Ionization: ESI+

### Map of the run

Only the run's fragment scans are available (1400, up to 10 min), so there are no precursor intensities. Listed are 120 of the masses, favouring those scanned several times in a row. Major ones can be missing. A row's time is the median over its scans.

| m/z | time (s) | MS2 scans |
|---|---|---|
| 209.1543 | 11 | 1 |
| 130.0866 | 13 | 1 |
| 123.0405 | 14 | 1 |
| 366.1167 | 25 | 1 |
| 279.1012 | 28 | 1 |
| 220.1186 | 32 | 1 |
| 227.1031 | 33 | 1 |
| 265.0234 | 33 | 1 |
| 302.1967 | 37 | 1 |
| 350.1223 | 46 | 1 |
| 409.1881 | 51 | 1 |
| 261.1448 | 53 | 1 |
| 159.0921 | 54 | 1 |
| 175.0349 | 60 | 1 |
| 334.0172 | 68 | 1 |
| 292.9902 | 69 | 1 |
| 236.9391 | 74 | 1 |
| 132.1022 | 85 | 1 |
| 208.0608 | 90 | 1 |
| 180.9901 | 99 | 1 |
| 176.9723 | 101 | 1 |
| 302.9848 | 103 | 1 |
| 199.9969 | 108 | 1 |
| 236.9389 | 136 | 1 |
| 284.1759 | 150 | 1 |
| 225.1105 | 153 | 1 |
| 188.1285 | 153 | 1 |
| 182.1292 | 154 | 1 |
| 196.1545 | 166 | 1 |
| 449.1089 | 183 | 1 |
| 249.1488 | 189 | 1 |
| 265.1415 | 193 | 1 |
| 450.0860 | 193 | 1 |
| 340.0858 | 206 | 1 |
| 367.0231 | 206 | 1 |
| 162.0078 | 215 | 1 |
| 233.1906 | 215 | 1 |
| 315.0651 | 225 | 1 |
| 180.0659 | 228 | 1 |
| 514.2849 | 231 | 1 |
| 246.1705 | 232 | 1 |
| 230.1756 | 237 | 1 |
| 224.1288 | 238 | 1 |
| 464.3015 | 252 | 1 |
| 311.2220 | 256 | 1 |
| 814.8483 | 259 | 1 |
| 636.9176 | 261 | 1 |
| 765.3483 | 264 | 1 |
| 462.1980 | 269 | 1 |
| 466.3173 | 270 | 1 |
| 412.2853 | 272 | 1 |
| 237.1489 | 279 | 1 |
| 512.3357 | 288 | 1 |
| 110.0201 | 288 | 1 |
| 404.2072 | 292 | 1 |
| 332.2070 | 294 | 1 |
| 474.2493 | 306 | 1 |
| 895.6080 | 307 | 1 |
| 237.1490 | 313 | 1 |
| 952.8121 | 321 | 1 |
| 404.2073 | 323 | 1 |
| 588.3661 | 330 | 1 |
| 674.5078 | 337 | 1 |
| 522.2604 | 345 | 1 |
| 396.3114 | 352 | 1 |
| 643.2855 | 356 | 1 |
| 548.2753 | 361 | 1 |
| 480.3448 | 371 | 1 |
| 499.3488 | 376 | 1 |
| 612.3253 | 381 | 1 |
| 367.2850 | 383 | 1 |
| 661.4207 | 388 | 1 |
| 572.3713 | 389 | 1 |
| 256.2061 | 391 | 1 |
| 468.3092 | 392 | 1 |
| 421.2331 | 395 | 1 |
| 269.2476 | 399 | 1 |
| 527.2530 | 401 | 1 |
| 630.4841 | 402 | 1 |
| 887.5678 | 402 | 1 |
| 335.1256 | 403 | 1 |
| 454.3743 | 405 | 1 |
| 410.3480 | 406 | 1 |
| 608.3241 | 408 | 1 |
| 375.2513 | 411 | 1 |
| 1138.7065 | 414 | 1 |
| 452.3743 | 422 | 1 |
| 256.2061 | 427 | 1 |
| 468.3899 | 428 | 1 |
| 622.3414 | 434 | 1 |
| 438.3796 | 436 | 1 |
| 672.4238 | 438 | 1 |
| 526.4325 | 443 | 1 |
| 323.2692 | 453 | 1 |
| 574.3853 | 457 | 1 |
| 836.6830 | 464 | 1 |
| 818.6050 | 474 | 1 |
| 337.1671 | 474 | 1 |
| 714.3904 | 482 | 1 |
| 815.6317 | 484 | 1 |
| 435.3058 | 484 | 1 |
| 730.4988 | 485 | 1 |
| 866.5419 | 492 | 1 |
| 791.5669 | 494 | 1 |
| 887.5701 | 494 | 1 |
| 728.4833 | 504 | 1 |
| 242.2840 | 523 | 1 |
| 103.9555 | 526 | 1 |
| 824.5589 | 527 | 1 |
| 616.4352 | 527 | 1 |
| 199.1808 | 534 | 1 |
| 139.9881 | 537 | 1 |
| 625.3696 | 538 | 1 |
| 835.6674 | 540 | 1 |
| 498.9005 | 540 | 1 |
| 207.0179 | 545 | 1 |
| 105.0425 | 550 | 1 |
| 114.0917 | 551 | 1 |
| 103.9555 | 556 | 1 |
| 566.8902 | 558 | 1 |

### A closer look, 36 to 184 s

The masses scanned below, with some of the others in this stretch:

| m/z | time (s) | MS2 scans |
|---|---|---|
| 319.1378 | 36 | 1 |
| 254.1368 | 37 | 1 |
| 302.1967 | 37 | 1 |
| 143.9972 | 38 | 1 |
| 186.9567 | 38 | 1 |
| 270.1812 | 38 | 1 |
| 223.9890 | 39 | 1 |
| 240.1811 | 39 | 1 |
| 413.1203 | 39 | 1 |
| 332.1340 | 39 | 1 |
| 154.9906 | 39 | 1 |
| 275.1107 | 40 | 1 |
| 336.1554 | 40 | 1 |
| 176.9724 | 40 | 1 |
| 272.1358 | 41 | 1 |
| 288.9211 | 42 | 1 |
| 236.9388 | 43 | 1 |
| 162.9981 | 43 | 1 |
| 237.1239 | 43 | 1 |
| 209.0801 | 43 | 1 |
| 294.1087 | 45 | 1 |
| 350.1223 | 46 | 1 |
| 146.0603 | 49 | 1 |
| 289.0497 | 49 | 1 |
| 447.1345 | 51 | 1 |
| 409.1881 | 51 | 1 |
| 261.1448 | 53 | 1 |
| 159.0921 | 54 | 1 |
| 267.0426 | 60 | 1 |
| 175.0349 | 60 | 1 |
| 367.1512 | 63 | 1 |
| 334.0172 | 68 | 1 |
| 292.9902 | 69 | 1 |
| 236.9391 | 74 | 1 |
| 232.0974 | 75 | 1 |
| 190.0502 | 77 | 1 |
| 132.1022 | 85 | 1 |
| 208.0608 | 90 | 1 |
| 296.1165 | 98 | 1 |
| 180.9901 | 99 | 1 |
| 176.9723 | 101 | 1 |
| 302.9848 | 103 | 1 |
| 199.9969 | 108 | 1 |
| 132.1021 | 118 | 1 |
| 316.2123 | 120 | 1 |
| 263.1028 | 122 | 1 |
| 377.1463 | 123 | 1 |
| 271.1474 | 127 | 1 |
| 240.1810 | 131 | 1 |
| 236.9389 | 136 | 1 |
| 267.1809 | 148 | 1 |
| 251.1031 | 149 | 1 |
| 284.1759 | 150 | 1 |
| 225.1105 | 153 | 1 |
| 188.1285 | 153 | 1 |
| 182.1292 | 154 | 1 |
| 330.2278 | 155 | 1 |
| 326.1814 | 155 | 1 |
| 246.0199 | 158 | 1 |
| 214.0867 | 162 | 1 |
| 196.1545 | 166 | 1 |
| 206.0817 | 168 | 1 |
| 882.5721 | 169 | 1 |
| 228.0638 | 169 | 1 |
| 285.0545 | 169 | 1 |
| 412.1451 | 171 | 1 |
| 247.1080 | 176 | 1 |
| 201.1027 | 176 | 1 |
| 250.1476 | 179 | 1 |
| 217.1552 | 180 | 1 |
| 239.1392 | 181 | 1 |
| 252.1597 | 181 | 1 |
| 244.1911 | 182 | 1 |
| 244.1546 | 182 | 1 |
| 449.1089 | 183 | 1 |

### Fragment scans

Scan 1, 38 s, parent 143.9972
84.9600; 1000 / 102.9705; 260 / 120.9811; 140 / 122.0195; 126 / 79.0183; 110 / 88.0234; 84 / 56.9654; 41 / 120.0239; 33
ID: Reads as inorganic or metal-containing ion.

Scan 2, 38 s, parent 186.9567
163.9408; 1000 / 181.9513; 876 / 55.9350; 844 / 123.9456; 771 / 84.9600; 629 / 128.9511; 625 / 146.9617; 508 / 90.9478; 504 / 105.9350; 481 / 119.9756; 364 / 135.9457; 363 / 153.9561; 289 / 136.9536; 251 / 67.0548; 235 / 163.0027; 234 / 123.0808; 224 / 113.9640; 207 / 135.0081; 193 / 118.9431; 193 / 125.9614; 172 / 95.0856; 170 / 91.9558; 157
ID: Reads as inorganic or metal-containing ion.

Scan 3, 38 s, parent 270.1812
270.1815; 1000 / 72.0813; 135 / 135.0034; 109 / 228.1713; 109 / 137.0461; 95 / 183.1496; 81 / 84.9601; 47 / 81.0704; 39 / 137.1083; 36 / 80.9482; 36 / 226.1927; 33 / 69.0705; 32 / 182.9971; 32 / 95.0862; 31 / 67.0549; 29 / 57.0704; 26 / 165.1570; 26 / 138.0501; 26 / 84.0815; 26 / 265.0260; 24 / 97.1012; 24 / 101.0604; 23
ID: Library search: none. Formula: undetermined. Losses from the precursor: C2H2O to 228.1713, CO2 to 226.1927. By mass alone: 137.1083 C8H13N2+, 101.0604 C5H9O2+, 97.1012 C7H13+, 95.0862 C7H11+, 84.0815 C5H10N+, 81.0704 C6H9+, 72.0813 C4H10N+, 69.0705 C5H9+, 67.0549 C5H7+, 57.0704 C4H9+.

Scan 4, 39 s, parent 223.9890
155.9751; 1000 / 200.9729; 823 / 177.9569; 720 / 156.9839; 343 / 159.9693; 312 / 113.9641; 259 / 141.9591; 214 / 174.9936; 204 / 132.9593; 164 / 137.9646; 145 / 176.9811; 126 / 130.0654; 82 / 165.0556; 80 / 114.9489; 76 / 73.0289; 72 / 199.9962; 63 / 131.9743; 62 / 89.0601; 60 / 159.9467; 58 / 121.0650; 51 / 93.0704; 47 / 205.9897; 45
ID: Reads as inorganic or metal-containing ion.

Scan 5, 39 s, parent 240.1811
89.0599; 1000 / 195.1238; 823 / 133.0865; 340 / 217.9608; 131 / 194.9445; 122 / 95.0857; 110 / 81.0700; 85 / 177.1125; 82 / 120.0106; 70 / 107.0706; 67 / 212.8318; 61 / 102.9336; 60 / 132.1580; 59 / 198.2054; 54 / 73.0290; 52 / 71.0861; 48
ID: Ion C10H26NO5+, likely [M+NH4]+ of C10H22O5; structure open. Likely class: Organooxygen compounds.
Assigned peaks:
- 195.1238: C8H19O5+
- 177.1125: C8H17O4+
- 107.0706: C4H11O3+
- 95.0857: C7H11+
- 89.0599: C4H9O2+
- 81.0700: C6H9+
- 73.0290: C3H5O2+
- 71.0861: C5H11+
Chance of each structure for C10H22O5 [M+NH4]+:
- 3,6,9,12-Tetraoxatetradecan-1-ol, CCOCCOCCOCCOCCO, p=0.46
- something else, p=0.54

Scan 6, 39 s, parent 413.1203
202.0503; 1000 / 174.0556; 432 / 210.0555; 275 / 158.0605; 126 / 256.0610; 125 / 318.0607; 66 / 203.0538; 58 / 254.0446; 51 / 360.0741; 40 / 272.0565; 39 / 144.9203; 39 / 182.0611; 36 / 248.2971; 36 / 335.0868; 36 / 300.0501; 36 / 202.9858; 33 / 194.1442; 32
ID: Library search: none. Formula: undetermined.

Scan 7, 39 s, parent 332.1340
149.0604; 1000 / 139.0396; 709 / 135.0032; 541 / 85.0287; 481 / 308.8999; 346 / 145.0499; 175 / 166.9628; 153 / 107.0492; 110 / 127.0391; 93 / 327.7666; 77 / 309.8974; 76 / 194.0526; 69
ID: Ion C14H22NO8+, likely [M+NH4]+ of C14H18O8; structure open. A better scan would help confirm this.
Assigned peaks:
- 149.0604: C9H9O2+
- 145.0499: C6H9O4+
- 139.0396: C7H7O3+
- 127.0391: C6H7O3+
- 107.0492: C7H7O+
- 85.0287: C4H5O2+
Chance of each structure for C14H18O8 [M+NH4]+:
- O=C(O)Cc1ccc(OC2OC(CO)C(O)C(O)C2O)cc1, p=0.13
- COC(=O)c1ccc(OC2OC(CO)C(O)C(O)C2O)cc1, p=0.05
- something else, p=0.82

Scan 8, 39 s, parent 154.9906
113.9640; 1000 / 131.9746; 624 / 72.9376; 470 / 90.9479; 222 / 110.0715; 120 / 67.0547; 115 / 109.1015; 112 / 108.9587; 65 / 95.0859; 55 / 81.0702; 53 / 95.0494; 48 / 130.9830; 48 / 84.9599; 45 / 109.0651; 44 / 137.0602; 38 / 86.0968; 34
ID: Reads as inorganic or metal-containing ion.

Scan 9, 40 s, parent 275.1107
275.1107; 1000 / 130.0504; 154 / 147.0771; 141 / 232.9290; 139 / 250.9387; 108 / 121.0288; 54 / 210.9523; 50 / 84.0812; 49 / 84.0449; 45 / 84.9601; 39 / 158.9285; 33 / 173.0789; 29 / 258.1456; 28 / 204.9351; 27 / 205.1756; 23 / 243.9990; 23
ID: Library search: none. Formula: undetermined. By mass alone: 147.0771 C5H11N2O3+, 130.0504 C5H8NO3+, 84.0812 C5H10N+, 84.0449 C4H6NO+.

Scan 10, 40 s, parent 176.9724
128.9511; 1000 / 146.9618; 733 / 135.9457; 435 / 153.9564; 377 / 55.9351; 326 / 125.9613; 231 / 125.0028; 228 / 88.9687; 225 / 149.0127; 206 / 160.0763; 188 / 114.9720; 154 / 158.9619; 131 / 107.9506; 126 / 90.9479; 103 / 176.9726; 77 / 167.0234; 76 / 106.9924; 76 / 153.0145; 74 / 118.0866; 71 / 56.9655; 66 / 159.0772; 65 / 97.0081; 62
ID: Reads as inorganic or metal-containing ion.

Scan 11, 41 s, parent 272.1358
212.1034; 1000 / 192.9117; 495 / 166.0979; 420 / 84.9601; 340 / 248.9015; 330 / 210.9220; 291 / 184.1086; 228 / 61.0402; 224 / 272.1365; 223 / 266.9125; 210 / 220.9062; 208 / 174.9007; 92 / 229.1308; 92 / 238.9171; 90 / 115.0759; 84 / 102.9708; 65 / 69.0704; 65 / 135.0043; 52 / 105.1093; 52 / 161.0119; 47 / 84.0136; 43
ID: Best ion formula, uncertain: C10H18N5O4+.

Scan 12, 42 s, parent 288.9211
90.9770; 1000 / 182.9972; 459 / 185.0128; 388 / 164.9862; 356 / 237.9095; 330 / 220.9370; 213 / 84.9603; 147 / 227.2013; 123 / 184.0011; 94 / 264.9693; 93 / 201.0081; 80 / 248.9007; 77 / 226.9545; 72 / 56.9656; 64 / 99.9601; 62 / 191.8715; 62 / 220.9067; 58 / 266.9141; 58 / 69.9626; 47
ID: Reads as inorganic or metal-containing ion.

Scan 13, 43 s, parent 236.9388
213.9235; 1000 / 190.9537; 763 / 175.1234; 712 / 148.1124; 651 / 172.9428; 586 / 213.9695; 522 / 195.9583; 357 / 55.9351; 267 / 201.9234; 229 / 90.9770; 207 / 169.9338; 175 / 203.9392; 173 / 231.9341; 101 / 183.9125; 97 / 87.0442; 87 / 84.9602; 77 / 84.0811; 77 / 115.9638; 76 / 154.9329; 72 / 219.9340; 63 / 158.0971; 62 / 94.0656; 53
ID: Reads as inorganic or metal-containing ion.

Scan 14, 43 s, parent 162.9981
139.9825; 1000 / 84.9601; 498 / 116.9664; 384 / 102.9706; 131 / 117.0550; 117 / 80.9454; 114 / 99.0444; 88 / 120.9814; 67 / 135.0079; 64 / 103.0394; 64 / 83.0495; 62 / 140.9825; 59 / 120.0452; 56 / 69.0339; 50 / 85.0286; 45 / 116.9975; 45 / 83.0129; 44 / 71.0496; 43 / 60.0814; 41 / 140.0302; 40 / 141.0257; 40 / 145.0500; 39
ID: Reads as inorganic or metal-containing ion. A better scan would help confirm this.

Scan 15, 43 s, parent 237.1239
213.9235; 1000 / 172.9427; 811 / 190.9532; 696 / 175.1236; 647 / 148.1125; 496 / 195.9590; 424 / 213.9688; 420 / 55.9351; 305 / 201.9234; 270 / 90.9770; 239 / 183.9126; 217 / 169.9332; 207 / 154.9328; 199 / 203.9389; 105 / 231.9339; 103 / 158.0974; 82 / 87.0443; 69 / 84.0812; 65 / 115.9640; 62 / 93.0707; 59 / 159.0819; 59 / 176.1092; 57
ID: Composition C12H17N2O3+; not identified further. A better scan would help confirm this. Some main peaks are unassigned, so the spectrum may be mixed.

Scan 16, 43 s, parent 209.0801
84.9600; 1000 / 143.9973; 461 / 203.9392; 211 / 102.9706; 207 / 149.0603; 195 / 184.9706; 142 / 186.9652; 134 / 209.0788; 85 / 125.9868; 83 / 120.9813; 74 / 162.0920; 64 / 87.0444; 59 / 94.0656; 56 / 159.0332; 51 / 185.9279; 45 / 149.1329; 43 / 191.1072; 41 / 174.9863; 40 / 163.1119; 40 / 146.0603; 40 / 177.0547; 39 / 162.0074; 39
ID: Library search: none. Formula: undetermined. By mass alone: 87.0444 C4H7O2+.

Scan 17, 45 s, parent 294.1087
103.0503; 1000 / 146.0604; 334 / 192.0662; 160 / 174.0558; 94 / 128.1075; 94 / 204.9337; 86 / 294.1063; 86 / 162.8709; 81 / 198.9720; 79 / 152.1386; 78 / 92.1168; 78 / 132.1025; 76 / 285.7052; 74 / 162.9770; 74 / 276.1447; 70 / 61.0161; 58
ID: Composition C13H16N3O5+; not identified further.
Assigned peaks:
- 294.1063: C13H16N3O5+ (precursor)
- 192.0662: C10H10NO3+
- 174.0558: C10H8NO2+
- 146.0604: C9H8NO+
- 103.0503: C3H7N2O2+

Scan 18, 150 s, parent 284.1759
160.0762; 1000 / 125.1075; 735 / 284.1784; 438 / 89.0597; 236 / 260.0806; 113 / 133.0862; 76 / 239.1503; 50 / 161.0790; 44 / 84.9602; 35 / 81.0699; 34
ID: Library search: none. Formula candidates: C17H22N3O+, score 0.64. The first would be C17H21N3O as [M+H]+. Under C17H22N3O+: peaks explained: 160.0762 C10H10NO+, 125.1075 C7H13N2+.

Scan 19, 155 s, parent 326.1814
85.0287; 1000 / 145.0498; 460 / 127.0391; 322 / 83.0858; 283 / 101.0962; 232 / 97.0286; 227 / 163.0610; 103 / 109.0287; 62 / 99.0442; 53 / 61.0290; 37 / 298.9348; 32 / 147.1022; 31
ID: Ion C13H28NO8+, likely [M+NH4]+ of C13H24O8; structure open. Likely class: Fatty Acyls.
Assigned peaks:
- 163.0610: C6H11O5+
- 145.0498: C6H9O4+
- 127.0391: C6H7O3+
- 109.0287: C6H5O2+
- 101.0962: C6H13O+
- 99.0442: C5H7O2+
- 97.0286: C5H5O2+
- 85.0287: C4H5O2+
- 83.0858: C6H11+

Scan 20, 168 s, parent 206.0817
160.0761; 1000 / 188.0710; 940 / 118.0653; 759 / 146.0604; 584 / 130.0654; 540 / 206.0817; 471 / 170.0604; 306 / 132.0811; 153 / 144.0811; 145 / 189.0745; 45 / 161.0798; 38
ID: Level 2: Indolelactic acid | C11H11NO3 | [M+H]+ | O=C(O)C(O)Cc1c[nH]c2ccccc12. Belongs to Indoles and derivatives.
Assigned peaks:
- 206.0817: C11H12NO3+ (precursor)
- 188.0710: C11H10NO2+
- 170.0604: C11H8NO+
- 160.0761: C10H10NO+
- 146.0604: C9H8NO+
- 144.0811: C10H10N+
- 132.0811: C9H10N+ from *Cc1c[nH]c2ccccc12
- 130.0654: C9H8N+ indolylmethyl (quinolinium)
- 118.0653: C8H8N+ from *c1c[nH]c2ccccc12

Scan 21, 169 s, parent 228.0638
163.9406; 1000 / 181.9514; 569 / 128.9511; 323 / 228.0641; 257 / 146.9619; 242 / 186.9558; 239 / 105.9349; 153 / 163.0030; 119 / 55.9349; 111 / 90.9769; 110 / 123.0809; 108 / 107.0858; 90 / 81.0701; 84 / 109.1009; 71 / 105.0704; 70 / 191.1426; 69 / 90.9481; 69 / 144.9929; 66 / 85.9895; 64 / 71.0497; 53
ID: Appears at about the same time as scan 20, and together they fit one molecule, C11H11NO3, as [M+H]+ there and [M+Na]+ here. That would make the ion C11H11NNaO3+.

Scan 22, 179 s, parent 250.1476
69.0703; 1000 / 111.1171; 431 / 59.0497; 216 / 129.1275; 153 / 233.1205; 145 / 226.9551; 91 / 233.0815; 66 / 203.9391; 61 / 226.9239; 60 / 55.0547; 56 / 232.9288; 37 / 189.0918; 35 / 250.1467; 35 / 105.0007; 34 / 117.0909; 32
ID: Composition C11H24NO3S+; not identified further. Likely class: Carboxylic acids and derivatives.
Assigned peaks:
- 250.1467: C11H24NO3S+ (precursor)
- 233.1205: C11H21O3S+
- 129.1275: C8H17O+
- 111.1171: C8H15+
- 69.0703: C5H9+
- 59.0497: C3H7O+
- 55.0547: C4H7+

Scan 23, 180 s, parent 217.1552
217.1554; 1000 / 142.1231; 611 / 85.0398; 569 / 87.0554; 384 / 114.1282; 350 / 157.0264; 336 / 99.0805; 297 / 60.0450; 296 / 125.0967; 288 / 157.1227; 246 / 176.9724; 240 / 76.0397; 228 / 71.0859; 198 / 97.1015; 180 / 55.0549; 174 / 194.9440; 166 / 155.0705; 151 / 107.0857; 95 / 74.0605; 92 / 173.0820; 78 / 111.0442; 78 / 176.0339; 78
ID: Ion C10H21N2O3+, likely [M+H]+ of C10H20N2O3; structure open.
Assigned peaks:
- 217.1554: C10H21N2O3+ (precursor)
- 157.1227: C9H17O2+
- 142.1231: C8H16NO+
- 125.0967: C8H13O+
- 114.1282: C7H16N+
- 111.0442: C6H7O2+
- 107.0857: C8H11+
- 99.0805: C6H11O+
- 97.1015: C7H13+
- 87.0554: C3H7N2O+
- 85.0398: C3H5N2O+
- 76.0397: C2H6NO2+
- 74.0605: C3H8NO+
- 71.0859: C5H11+
- 60.0450: C2H6NO+
- 55.0549: C4H7+

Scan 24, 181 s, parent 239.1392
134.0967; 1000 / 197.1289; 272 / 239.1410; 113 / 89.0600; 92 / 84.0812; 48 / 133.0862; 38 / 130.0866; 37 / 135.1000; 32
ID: Best ion formula, uncertain: C12H19N2O3+. Likely class: Carboxylic acids and derivatives.
Assigned peaks:
- 239.1410: C12H19N2O3+ (precursor)
- 197.1289: C10H17N2O2+
- 134.0967: C9H12N+
- 84.0812: C5H10N+
Chance of each structure for C12H18N2O3 [M+H]+:
- CC(=O)NC(CCCCn1cccc1)C(=O)O (in silico), p=0.17
- something else, p=0.83

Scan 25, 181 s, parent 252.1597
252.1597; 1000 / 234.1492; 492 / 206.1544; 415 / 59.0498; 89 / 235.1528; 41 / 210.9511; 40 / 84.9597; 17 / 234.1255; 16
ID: Ion C14H22NO3+, likely [M+H]+ of C14H21NO3; structure open.
Assigned peaks:
- 252.1597: C14H22NO3+ (precursor)
- 234.1492: C14H20NO2+
- 206.1544: C13H20NO+
- 59.0498: C3H7O+
Chance of each structure for C14H21NO3 [M+H]+:
- CC(C)CC(NCCc1ccc(O)cc1)C(=O)O, p=0.10
- 8-(5-hydroxy-6-methyl-2-pyridinyl)octanoic acid, Cc1nc(CCCCCCCC(=O)O)ccc1O, p=0.06
- 2-[(2-hydroxy-2-phenylethyl)amino]-4-methylpentanoic acid, CC(C)CC(NCC(O)c1ccccc1)C(=O)O, p=0.05
- something else, p=0.79

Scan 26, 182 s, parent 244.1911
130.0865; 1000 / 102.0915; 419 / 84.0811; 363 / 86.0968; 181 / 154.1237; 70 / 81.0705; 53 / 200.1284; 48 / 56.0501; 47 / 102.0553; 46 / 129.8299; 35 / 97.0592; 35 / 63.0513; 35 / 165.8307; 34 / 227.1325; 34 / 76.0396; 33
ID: Ion C13H26NO3+, likely [M+H]+ of C13H25NO3; structure open. Likely class: Carboxylic acids and derivatives.
Assigned peaks:
- 200.1284: C10H18NO3+
- 154.1237: C9H16NO+
- 130.0865: C6H12NO2+
- 102.0915: C5H12NO+
- 102.0553: C4H8NO2+
- 86.0968: C5H12N+
- 84.0811: C5H10N+
- 81.0705: C6H9+
- 56.0501: C3H6N+

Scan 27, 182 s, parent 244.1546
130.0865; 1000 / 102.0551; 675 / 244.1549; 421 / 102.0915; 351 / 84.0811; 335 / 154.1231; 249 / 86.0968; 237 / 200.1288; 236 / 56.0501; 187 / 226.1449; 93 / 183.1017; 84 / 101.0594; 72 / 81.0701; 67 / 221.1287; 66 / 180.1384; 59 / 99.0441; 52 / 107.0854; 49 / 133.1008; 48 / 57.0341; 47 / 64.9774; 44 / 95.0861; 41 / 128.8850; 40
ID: Composition C12H22NO4+; not identified further. Likely class: Carboxylic acids and derivatives.
Assigned peaks:
- 244.1549: C12H22NO4+ (precursor)
- 226.1449: C12H20NO3+
- 200.1288: C10H18NO3+
- 183.1017: C10H15O3+
- 180.1384: C11H18NO+
- 154.1231: C9H16NO+
- 133.1008: C10H13+
- 130.0865: C6H12NO2+
- 107.0854: C8H11+
- 102.0915: C5H12NO+
- 102.0551: C4H8NO2+
- 101.0594: C5H9O2+
- 99.0441: C5H7O2+
- 95.0861: C7H11+
- 86.0968: C5H12N+
- 84.0811: C5H10N+
- 81.0701: C6H9+
- 57.0341: C3H5O+
- 56.0501: C3H6N+

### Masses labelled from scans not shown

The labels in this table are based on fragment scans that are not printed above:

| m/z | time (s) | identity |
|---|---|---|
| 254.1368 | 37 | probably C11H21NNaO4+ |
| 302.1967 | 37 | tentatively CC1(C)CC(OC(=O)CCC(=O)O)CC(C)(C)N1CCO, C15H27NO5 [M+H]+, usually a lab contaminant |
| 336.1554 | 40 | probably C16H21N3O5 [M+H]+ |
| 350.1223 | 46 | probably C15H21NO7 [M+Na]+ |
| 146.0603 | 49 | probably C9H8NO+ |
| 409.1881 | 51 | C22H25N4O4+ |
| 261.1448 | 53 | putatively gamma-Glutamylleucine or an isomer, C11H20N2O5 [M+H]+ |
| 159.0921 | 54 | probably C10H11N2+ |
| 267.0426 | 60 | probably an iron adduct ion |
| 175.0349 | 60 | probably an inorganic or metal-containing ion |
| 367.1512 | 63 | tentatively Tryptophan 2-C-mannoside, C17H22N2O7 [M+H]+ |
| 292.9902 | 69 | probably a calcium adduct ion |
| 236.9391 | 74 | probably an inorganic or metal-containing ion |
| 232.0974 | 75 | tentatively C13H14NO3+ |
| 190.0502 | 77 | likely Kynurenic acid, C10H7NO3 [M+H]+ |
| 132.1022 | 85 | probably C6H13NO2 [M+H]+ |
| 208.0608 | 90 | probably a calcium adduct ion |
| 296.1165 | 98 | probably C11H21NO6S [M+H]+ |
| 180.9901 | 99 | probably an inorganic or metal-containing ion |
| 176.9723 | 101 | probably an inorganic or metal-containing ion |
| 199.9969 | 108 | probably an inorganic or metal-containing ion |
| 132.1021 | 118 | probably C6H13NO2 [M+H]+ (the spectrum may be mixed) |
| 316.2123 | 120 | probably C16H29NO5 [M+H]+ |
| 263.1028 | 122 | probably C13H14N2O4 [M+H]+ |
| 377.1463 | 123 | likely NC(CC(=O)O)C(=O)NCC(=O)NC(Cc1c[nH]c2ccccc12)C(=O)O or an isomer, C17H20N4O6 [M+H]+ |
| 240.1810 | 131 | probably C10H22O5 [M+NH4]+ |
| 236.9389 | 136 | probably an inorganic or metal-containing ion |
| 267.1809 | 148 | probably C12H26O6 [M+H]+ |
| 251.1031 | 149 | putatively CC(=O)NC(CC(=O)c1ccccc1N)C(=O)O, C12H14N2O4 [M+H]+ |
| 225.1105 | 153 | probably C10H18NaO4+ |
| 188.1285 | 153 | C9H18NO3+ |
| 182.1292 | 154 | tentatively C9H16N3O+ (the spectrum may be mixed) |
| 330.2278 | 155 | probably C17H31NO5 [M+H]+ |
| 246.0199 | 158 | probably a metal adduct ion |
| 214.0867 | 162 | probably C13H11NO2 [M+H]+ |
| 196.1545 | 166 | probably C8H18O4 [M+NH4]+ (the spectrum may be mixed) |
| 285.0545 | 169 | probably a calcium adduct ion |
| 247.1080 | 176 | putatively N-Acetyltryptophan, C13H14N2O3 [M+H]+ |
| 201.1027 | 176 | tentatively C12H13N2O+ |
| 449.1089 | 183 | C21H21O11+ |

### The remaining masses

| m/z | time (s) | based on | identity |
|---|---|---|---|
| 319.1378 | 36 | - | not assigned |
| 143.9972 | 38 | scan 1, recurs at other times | probably an inorganic or metal-containing ion (perhaps background, or a peak's tail) |
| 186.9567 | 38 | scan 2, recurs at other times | probably an inorganic or metal-containing ion (perhaps background, or a peak's tail) |
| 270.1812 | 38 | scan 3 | not assigned |
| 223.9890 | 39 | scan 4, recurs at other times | probably an inorganic or metal-containing ion (perhaps background, or a peak's tail) |
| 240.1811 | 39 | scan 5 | probably C10H22O5 [M+NH4]+ |
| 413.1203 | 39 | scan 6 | not assigned |
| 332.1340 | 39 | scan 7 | probably C14H18O8 [M+NH4]+ |
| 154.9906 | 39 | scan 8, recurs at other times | probably an inorganic or metal-containing ion (perhaps background, or a peak's tail) |
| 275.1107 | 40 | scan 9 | not assigned |
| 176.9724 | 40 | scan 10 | probably an inorganic or metal-containing ion |
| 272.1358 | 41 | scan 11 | tentatively C10H18N5O4+ |
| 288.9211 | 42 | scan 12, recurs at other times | probably an inorganic or metal-containing ion (perhaps background, or a peak's tail) |
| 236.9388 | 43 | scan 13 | probably an inorganic or metal-containing ion |
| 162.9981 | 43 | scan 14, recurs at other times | probably an inorganic or metal-containing ion (perhaps background, or a peak's tail) |
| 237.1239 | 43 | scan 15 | probably C12H17N2O3+ (the spectrum may be mixed) |
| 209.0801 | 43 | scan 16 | not assigned |
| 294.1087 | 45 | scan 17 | C13H16N3O5+ |
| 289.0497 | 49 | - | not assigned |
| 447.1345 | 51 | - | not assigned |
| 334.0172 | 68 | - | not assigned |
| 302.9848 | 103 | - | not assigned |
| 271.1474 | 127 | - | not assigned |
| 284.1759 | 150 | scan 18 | not assigned |
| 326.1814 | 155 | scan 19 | probably C13H24O8 [M+NH4]+ |
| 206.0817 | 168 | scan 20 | putatively Indolelactic acid, C11H11NO3 [M+H]+ |
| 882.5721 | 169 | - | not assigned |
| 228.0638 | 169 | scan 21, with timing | probably [M+Na]+ of the molecule that gives 206.0817 (putatively Indolelactic acid) |
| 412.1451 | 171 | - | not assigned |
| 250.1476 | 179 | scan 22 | C11H24NO3S+ |
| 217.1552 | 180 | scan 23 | probably C10H20N2O3 [M+H]+ |
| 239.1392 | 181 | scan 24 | tentatively C12H19N2O3+ |
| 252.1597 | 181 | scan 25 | probably C14H21NO3 [M+H]+ |
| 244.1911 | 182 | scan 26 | probably C13H25NO3 [M+H]+ |
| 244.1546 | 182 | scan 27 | C12H22NO4+ |

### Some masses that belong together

- At 168 s, 2 masses probably come from one molecule, putatively Indolelactic acid (C11H11NO3): 206.0817 [M+H]+ and 228.0638 [M+Na]+.